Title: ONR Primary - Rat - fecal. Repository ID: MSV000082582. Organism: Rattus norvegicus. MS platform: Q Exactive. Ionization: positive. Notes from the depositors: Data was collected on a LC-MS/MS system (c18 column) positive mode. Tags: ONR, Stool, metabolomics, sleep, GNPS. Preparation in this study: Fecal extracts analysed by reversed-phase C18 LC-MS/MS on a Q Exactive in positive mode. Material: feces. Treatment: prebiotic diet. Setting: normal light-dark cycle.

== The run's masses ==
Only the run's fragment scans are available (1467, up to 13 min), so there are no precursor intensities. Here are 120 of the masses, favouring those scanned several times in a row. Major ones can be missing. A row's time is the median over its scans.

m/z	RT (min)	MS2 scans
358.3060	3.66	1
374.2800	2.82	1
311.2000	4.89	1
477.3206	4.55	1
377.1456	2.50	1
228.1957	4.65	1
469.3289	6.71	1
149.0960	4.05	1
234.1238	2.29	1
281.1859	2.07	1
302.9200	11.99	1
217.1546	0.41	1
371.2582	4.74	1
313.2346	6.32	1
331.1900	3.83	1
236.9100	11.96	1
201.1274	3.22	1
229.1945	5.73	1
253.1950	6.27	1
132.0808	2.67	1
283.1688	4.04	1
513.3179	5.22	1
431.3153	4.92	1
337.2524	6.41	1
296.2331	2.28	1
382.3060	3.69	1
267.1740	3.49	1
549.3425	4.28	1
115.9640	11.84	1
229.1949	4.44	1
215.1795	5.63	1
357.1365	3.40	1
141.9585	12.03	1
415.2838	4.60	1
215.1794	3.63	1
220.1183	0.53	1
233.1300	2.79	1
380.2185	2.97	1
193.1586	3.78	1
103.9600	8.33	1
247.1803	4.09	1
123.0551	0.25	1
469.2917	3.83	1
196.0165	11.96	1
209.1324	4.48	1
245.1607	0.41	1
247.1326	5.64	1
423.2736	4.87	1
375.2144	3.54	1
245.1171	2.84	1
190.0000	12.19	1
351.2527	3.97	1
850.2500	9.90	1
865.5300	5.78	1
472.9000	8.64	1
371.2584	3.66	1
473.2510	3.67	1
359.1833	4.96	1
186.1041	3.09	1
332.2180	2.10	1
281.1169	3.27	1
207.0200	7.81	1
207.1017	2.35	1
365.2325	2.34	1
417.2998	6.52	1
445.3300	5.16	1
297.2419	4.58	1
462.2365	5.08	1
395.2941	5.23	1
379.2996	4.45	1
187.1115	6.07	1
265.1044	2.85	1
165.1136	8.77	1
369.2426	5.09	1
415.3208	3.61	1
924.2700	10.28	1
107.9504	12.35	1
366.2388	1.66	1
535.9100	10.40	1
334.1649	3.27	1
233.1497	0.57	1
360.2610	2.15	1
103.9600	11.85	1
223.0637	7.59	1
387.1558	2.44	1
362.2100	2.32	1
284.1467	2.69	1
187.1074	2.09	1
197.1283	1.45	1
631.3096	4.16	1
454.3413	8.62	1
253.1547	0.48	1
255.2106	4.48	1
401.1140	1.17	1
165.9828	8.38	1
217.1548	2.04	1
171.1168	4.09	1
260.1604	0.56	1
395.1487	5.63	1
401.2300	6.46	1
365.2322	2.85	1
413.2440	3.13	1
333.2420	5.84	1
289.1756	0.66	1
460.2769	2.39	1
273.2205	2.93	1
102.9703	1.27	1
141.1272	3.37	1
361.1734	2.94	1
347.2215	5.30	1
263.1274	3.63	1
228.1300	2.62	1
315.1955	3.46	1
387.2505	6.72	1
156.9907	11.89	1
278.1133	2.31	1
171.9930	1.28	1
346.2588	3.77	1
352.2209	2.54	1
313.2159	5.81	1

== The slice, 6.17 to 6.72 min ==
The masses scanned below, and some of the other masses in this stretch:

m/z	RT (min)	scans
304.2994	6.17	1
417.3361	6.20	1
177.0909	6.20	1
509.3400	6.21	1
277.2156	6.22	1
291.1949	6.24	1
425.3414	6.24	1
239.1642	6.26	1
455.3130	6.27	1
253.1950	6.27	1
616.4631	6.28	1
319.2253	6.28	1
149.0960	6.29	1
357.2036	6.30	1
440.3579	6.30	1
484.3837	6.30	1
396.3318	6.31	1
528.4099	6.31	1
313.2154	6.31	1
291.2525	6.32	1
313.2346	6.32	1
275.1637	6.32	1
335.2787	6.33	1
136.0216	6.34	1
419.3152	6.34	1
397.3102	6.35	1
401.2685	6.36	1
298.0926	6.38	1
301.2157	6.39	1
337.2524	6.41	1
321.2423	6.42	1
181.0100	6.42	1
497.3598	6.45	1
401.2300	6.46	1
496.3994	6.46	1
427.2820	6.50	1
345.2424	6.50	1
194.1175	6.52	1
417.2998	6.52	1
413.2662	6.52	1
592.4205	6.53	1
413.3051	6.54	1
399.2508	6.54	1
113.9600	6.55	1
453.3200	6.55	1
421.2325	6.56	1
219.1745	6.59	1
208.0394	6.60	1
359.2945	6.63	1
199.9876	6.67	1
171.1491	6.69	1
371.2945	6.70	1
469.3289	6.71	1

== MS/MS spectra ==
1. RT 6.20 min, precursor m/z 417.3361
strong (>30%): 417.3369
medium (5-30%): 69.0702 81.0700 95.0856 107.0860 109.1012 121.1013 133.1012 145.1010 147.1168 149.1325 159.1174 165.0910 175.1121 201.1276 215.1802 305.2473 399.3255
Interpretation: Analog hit: cholestan-6-oxo-3,5-diol (LMST01010126) | CC(C)CCCC(C)C1CCC2C3CC(=O)C4(O)CC(O)CCC4(C)C3CCC12C | [M+H-H2O]+ | delta +15.9949 | +O. That gives C27H45O3+. Probably an extra oxygen (hydroxylated or oxidized form); the site is not known. Treat the relationship as a lead only.
Peaks:
m/z 417.3369 precursor
m/z 399.3255 C27H43O2+ (H2O lost)
m/z 201.1276 C14H17O+
m/z 175.1121 C12H15O+
m/z 159.1174 C12H15+
m/z 149.1325 C11H17+
m/z 147.1168 C11H15+
m/z 145.1010 C11H13+
m/z 133.1012 C10H13+
m/z 121.1013 C9H13+
m/z 109.1012 C8H13+
m/z 107.0860 C8H11+
m/z 95.0856 C7H11+
m/z 81.0700 C6H9+
m/z 69.0702 C5H9+

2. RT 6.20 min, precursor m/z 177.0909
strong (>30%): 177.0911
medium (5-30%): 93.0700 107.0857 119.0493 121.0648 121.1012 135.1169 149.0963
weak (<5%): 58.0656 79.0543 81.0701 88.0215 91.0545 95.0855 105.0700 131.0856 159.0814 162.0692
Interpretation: Ion formula C11H13O2+; adduct and structure open. (p = 1.00).
Peaks:
m/z 177.0911 precursor
m/z 159.0814 C11H11O+ (H2O lost)
m/z 149.0963 C10H13O+ (CO lost)
m/z 131.0856 C10H11+ (CH2O2 lost)
m/z 121.1012 C9H13+ (C2O2 lost)
m/z 121.0648 C8H9O+ (C3H4O lost)
m/z 119.0493 C8H7O+ (C3H6O lost)
m/z 107.0857 C8H11+ (C3H2O2 lost)
m/z 105.0700 C8H9+ (C3H4O2 lost)
m/z 95.0855 C7H11+ (C4H2O2 lost)
m/z 93.0700 C7H9+ (C4H4O2 lost)
m/z 91.0545 C7H7+ (C4H6O2 lost)
m/z 81.0701 C6H9+ (C5H4O2 lost)
m/z 79.0543 C6H7+ (C5H6O2 lost)

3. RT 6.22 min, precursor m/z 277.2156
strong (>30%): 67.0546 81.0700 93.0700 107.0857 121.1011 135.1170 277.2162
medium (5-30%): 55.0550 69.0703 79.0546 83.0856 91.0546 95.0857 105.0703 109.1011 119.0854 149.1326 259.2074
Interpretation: Ion formula C18H29O2+; adduct and structure open. (p = 1.00).
Peaks:
m/z 277.2162 precursor
m/z 149.1326 C11H17+
m/z 135.1170 C10H15+
m/z 121.1011 C9H13+
m/z 119.0854 C9H11+
m/z 109.1011 C8H13+
m/z 107.0857 C8H11+
m/z 105.0703 C8H9+
m/z 95.0857 C7H11+
m/z 93.0700 C7H9+
m/z 91.0546 C7H7+
m/z 83.0856 C6H11+
m/z 81.0700 C6H9+
m/z 79.0546 C6H7+
m/z 69.0703 C5H9+
m/z 67.0546 C5H7+
m/z 55.0550 C4H7+

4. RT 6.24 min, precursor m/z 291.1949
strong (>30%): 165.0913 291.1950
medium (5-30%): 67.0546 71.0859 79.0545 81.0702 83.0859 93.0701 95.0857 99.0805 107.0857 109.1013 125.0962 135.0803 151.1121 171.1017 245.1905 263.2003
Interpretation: Ion formula C18H27O3+; adduct and structure open. (p = 0.98).
Peaks:
m/z 291.1950 precursor
m/z 263.2003 C17H27O2+ (CO lost)
m/z 245.1905 C17H25O+ (CH2O2 lost)
m/z 171.1017 C9H15O3+
m/z 165.0913 C10H13O2+
m/z 151.1121 C10H15O+
m/z 135.0803 C9H11O+
m/z 125.0962 C8H13O+
m/z 109.1013 C8H13+
m/z 107.0857 C8H11+
m/z 99.0805 C6H11O+
m/z 95.0857 C7H11+
m/z 93.0701 C7H9+
m/z 83.0859 C6H11+
m/z 81.0702 C6H9+
m/z 79.0545 C6H7+
m/z 71.0859 C5H11+
m/z 67.0546 C5H7+

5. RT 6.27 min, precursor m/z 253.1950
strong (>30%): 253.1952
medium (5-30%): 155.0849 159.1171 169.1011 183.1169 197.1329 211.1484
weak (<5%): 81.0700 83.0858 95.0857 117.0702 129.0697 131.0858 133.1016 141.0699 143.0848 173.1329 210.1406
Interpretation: Ion formula C19H25+; adduct and structure open. May be an in-source fragment. (p = 1.00).
Peaks:
m/z 253.1952 precursor
m/z 211.1484 C16H19+ (C3H6 lost)
m/z 210.1406 C16H18+•
m/z 197.1329 C15H17+ (C4H8 lost)
m/z 183.1169 C14H15+ (C5H10 lost)
m/z 173.1329 C13H17+ (C6H8 lost)
m/z 169.1011 C13H13+ (C6H12 lost)
m/z 159.1171 C12H15+ (C7H10 lost)
m/z 155.0849 C12H11+ (C7H14 lost)
m/z 143.0848 C11H11+
m/z 141.0699 C11H9+
m/z 133.1016 C10H13+
m/z 131.0858 C10H11+
m/z 129.0697 C10H9+
m/z 117.0702 C9H9+
m/z 95.0857 C7H11+
m/z 83.0858 C6H11+
m/z 81.0700 C6H9+

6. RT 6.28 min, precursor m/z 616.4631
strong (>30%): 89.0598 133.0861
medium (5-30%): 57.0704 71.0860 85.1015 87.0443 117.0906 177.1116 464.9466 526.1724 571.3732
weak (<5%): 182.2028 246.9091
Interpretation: Ion C30H66NO11+, likely [M+NH4]+ of C30H62O11; structure open. (p = 0.97). Likely class: Organooxygen compounds.
Peaks:
m/z 177.1116 C8H17O4+
m/z 133.0861 C6H13O3+
m/z 117.0906 C6H13O2+
m/z 89.0598 C4H9O2+
m/z 87.0443 C4H7O2+
m/z 85.1015 C6H13+
m/z 71.0860 C5H11+
m/z 57.0704 C4H9+
Ranked candidates for C30H62O11 [M+NH4]+:
CCCCCCCCCCOCCOCCOCCOCCOCCOCCOCCOCCOCCOCCO (0.46)
not listed (0.54)

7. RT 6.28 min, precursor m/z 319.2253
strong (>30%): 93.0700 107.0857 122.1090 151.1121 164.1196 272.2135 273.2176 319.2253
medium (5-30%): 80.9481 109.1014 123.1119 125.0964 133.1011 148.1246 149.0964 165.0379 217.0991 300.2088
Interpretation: Ion formula probably C20H31O3+. This scan alone may not settle the call. (p = 0.72).
Peaks:
m/z 319.2253 precursor
m/z 272.2135 C19H28O+•
m/z 164.1196 C11H16O+•
m/z 151.1121 C10H15O+
m/z 149.0964 C10H13O+
m/z 148.1246 C11H16+•
m/z 133.1011 C10H13+
m/z 125.0964 C8H13O+
m/z 109.1014 C8H13+
m/z 107.0857 C8H11+
m/z 93.0700 C7H9+
Ranked candidates:
Isosteviol, CC12CCC3C(CCC4C(C)(C(=O)O)CCCC34C)(CC1=O)C2 as [M+H]+ (0.08)
Steviol, C=C1CC23CCC4C(C)(C(=O)O)CCCC4(C)C2CCC1(O)C3 as [M+H]+ (0.06)
C=C1CCC2C(C)(C(=O)O)CCCC2(C)C1CCC(=CCO)CO as [M+H-H2O]+ (0.04)
CC(C)C1=CC2(O)CCC3C(C)(C)CCCC34C(=O)OC24CC1 as [M+H]+ (0.03)
not listed (0.79)

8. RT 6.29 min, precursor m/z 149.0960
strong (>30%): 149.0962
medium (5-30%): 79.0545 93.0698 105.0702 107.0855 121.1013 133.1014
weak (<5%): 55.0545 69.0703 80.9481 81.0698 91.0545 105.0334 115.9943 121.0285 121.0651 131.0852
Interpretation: Ion formula C10H13O+; adduct and structure open. (p = 1.00).
Peaks:
m/z 149.0962 precursor
m/z 131.0852 C10H11+ (H2O lost)
m/z 121.1013 C9H13+ (CO lost)
m/z 121.0651 C8H9O+ (C2H4 lost)
m/z 107.0855 C8H11+ (C2H2O lost)
m/z 105.0702 C8H9+ (C2H4O lost)
m/z 105.0334 C7H5O+ (C3H8 lost)
m/z 93.0698 C7H9+ (C3H4O lost)
m/z 91.0545 C7H7+ (C3H6O lost)
m/z 81.0698 C6H9+ (C4H4O lost)
m/z 79.0545 C6H7+ (C4H6O lost)
m/z 69.0703 C5H9+ (C5H4O lost)
m/z 55.0545 C4H7+ (C6H6O lost)

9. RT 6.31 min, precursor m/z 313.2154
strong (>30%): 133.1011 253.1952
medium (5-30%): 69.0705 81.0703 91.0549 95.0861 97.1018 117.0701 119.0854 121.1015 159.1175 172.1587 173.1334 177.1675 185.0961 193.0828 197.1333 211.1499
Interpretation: Ion formula C21H29O2+; adduct and structure open. (p = 1.00).
Peaks:
m/z 253.1952 C19H25+ (C2H4O2 lost)
m/z 197.1333 C15H17+
m/z 185.0961 C13H13O+
m/z 173.1334 C13H17+
m/z 159.1175 C12H15+
m/z 133.1011 C10H13+
m/z 121.1015 C9H13+
m/z 119.0854 C9H11+
m/z 117.0701 C9H9+
m/z 97.1018 C7H13+
m/z 95.0861 C7H11+
m/z 91.0549 C7H7+
m/z 81.0703 C6H9+
m/z 69.0705 C5H9+

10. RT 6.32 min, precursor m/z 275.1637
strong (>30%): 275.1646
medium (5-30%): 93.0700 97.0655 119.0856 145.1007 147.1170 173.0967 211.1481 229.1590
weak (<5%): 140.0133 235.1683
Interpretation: Ion formula C17H23O3+; adduct and structure open. (p = 0.99).
Peaks:
m/z 275.1646 precursor
m/z 229.1590 C16H21O+ (CH2O2 lost)
m/z 211.1481 C16H19+ (CH2O2 + H2O lost)
m/z 173.0967 C12H13O+
m/z 147.1170 C11H15+
m/z 145.1007 C11H13+
m/z 119.0856 C9H11+
m/z 97.0655 C6H9O+
m/z 93.0700 C7H9+

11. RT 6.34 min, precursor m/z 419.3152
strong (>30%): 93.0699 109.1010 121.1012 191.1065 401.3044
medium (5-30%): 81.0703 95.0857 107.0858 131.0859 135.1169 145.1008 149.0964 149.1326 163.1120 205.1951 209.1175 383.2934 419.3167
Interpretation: Ion formula C26H43O4+; adduct and structure open. (p = 1.00).
Peaks:
m/z 419.3167 precursor
m/z 401.3044 C26H41O3+ (H2O lost)
m/z 383.2934 C26H39O2+ (2 H2O lost)
m/z 209.1175 C12H17O3+
m/z 205.1951 C15H25+
m/z 191.1065 C12H15O2+
m/z 163.1120 C11H15O+
m/z 149.1326 C11H17+
m/z 149.0964 C10H13O+
m/z 145.1008 C11H13+
m/z 135.1169 C10H15+
m/z 131.0859 C10H11+
m/z 121.1012 C9H13+
m/z 109.1010 C8H13+
m/z 107.0858 C8H11+
m/z 95.0857 C7H11+
m/z 93.0699 C7H9+
m/z 81.0703 C6H9+

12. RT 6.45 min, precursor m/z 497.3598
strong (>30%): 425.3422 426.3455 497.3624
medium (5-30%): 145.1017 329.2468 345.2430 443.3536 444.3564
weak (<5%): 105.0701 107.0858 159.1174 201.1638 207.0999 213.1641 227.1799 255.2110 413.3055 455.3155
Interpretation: Ion formula probably C30H50NaO4+. (p = 0.50).
Peaks:
m/z 497.3624 precursor
m/z 455.3155 C27H44NaO4+ (C3H6 lost)
m/z 443.3536 C29H47O3+ (CH3NaO lost)
m/z 426.3455 C27H47NaO2+•
m/z 425.3422 C29H45O2+
m/z 413.3055 C27H41O3+
m/z 345.2430 C22H33O3+
m/z 255.2110 C19H27+
m/z 227.1799 C17H23+
m/z 213.1641 C16H21+
m/z 207.0999 C10H16NaO3+
m/z 201.1638 C15H21+
m/z 159.1174 C12H15+
m/z 145.1017 C11H13+
m/z 107.0858 C8H11+
m/z 105.0701 C8H9+

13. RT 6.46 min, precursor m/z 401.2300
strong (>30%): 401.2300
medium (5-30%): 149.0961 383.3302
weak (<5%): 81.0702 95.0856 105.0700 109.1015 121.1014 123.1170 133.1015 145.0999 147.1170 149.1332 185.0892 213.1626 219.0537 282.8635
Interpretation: Ion formula probably C22H34NaO5+. (p = 0.73).
Peaks:
m/z 401.2300 precursor
m/z 149.1332 C11H17+
m/z 149.0961 C10H13O+
m/z 147.1170 C11H15+
m/z 133.1015 C10H13+
m/z 123.1170 C9H15+
m/z 121.1014 C9H13+
m/z 109.1015 C8H13+
m/z 105.0700 C8H9+
m/z 95.0856 C7H11+
m/z 81.0702 C6H9+

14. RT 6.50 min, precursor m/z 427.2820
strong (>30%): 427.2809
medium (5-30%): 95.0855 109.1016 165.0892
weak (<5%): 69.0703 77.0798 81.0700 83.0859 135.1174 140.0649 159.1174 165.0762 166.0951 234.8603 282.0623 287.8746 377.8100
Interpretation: Ion formula probably C25H40NaO4+. (p = 0.54).
Peaks:
m/z 427.2809 precursor
m/z 165.0892 C8H14NaO2+
m/z 159.1174 C12H15+
m/z 135.1174 C10H15+
m/z 109.1016 C8H13+
m/z 95.0855 C7H11+
m/z 83.0859 C6H11+
m/z 81.0700 C6H9+
m/z 69.0703 C5H9+

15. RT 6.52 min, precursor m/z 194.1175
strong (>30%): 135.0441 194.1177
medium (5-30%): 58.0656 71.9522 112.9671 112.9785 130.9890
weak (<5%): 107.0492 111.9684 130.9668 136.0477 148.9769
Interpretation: Ion C11H16NO2+, likely [M]+ of C11H16NO2; structure open. (p = 0.80).
Peaks:
m/z 194.1177 precursor
m/z 135.0441 C8H7O2+ (C3H9N lost)
m/z 107.0492 C7H7O+ (C4H9NO lost)
m/z 58.0656 C3H8N+
Ranked candidates for C11H16NO2 [M]+:
(4-carboxyphenyl)methyl-trimethylazanium, C[N+](C)(C)Cc1ccc(C(=O)O)cc1 (0.48)
(3-carboxyphenyl)methyl-trimethylazanium, C[N+](C)(C)Cc1cccc(C(=O)O)c1 (0.03)
not listed (0.49)

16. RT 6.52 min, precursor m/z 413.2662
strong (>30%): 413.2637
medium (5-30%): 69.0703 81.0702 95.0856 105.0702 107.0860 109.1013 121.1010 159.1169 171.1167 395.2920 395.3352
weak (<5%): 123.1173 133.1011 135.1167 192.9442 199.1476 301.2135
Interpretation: By mass alone: 171.1167 C13H15+, 159.1169 C12H15+, 135.1167 C10H15+, 133.1011 C10H13+, 123.1173 C9H15+, 121.1010 C9H13+, 109.1013 C8H13+, 107.0860 C8H11+, 105.0702 C8H9+, 95.0856 C7H11+, 81.0702 C6H9+, 69.0703 C5H9+.

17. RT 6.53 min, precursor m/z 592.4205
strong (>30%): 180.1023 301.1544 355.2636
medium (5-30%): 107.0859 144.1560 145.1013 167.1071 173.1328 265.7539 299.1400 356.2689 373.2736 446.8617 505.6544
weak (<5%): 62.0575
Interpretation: By mass alone: 173.1328 C13H17+, 167.1071 C10H15O2+, 145.1013 C11H13+, 107.0859 C8H11+.

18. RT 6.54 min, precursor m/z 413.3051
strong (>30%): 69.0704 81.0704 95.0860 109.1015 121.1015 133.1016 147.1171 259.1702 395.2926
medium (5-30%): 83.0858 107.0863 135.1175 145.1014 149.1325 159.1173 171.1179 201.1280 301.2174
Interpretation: By mass alone: 159.1173 C12H15+, 149.1325 C11H17+, 147.1171 C11H15+, 145.1014 C11H13+, 135.1175 C10H15+, 133.1016 C10H13+, 121.1015 C9H13+, 109.1015 C8H13+, 107.0863 C8H11+, 95.0860 C7H11+, 83.0858 C6H11+, 81.0704 C6H9+, 69.0704 C5H9+.

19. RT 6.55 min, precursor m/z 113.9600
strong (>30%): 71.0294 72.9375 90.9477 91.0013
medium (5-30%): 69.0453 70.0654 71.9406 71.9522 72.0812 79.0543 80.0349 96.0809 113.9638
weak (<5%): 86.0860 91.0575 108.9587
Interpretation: Not annotated.

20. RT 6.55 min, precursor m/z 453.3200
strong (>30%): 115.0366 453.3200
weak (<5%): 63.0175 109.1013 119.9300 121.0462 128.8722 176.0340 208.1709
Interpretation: Ion C24H46NaO6+, likely [M+Na]+ of C24H46O6; structure open. This scan alone may not settle the call. (p = 0.88).
Peaks:
m/z 453.3200 precursor
m/z 115.0366 C3H8NaO3+
m/z 109.1013 C8H13+

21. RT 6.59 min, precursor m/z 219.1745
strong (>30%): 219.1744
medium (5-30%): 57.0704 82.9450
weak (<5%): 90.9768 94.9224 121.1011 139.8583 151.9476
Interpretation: Ion formula C15H23O+; adduct and structure open. This scan alone may not settle the call.

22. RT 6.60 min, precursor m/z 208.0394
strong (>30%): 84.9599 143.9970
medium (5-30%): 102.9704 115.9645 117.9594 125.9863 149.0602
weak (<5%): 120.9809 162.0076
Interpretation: Reads as calcium adduct ion (CaC7H10N3O2+). (p = 0.80)

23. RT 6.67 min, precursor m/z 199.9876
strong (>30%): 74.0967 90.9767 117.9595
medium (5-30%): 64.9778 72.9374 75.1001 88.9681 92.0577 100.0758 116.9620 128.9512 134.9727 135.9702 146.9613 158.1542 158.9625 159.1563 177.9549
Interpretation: Likely inorganic or metal-containing ion. (p = 0.80)

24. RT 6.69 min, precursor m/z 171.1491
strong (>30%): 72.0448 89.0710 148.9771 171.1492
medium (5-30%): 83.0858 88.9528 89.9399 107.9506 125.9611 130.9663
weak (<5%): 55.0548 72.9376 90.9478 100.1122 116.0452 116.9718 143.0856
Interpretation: [M+H]+ of C9H18N2O; best candidate, uncertain: 3-Cyclohexyl-1,1-dimethylurea, CN(C)C(=O)NC1CCCCC1. (p = 0.59).
Peaks:
m/z 171.1492 precursor
m/z 89.0710 C3H9N2O+ (C6H10 lost)
m/z 83.0858 C6H11+ (C3H8N2O lost)
m/z 72.0448 C3H6NO+ (C6H13N lost)
m/z 55.0548 C4H7+
Ranked candidates for C9H18N2O [M+H]+:
3-Cyclohexyl-1,1-dimethylurea, CN(C)C(=O)NC1CCCCC1 (0.59)
not listed (0.41)

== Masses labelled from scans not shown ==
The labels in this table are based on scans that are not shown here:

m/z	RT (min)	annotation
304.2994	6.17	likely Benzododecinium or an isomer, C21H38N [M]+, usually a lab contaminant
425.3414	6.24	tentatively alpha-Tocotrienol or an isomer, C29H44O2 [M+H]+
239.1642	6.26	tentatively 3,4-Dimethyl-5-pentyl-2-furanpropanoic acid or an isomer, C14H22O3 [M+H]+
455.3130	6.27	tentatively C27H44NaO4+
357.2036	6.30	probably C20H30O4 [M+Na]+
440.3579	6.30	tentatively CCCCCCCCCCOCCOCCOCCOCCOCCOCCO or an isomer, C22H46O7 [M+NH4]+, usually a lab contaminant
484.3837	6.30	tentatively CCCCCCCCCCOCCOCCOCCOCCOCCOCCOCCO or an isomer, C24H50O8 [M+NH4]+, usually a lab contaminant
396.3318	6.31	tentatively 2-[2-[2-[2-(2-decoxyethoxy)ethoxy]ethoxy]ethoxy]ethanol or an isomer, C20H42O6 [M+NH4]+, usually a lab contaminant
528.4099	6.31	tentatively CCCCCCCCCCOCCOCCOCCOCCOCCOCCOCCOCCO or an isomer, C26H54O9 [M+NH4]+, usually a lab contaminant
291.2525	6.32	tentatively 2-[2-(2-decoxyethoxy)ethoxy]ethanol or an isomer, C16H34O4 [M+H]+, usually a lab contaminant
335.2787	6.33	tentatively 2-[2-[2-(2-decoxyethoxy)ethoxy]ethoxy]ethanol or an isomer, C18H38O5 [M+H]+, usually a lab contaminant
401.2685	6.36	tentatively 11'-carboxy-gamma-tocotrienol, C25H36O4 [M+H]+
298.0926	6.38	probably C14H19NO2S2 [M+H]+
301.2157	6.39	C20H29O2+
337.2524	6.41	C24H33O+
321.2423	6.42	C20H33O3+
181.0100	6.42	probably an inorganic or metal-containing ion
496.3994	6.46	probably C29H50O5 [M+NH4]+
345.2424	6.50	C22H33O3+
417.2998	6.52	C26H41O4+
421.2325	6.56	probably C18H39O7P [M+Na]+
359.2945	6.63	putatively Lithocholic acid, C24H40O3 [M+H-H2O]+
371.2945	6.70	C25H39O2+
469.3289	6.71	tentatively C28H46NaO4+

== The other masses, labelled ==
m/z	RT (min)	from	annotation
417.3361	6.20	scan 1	C27H45O3+
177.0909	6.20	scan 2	C11H13O2+
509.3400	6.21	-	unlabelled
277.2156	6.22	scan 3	C18H29O2+
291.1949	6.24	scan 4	C18H27O3+
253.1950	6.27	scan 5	C19H25+
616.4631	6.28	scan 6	probably C30H62O11 [M+NH4]+
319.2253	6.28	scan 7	tentatively C20H31O3+
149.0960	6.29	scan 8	C10H13O+
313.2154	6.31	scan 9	C21H29O2+
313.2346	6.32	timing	probably [M+Na]+ of the molecule that gives 291.2525 (tentatively 2-[2-(2-decoxyethoxy)ethoxy]ethanol or an isomer), usually a lab contaminant
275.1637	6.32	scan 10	C17H23O3+
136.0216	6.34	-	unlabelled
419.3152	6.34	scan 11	C26H43O4+
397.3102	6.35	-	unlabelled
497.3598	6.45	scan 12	tentatively C30H50NaO4+
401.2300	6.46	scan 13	tentatively C22H34NaO5+
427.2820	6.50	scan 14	tentatively C25H40NaO4+
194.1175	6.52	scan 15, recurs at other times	probably C11H16NO2 [M]+ (perhaps background, or a peak's tail)
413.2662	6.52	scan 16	unlabelled
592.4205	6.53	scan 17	unlabelled
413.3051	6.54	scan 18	unlabelled
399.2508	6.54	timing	probably [M+H]+ of the molecule that gives 421.2325 (C18H39O7P)
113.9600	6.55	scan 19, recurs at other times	unlabelled (perhaps background, or a peak's tail)
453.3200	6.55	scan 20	probably C24H46O6 [M+Na]+
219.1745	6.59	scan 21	probably C15H23O+
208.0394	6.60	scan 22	probably a calcium adduct ion
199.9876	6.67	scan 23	probably an inorganic or metal-containing ion
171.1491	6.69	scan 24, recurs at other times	tentatively 3-Cyclohexyl-1,1-dimethylurea, C9H18N2O [M+H]+ (perhaps background, or a peak's tail)

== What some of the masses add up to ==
- At 6.32 min, 2 masses probably come from one molecule, tentatively 2-[2-(2-decoxyethoxy)ethoxy]ethanol or an isomer (C16H34O4), usually a lab contaminant: 291.2525 [M+H]+ and 313.2346 [M+Na]+.
- At 6.56 min, 2 masses probably come from one molecule, C18H39O7P: 421.2325 [M+Na]+ and 399.2508 [M+H]+.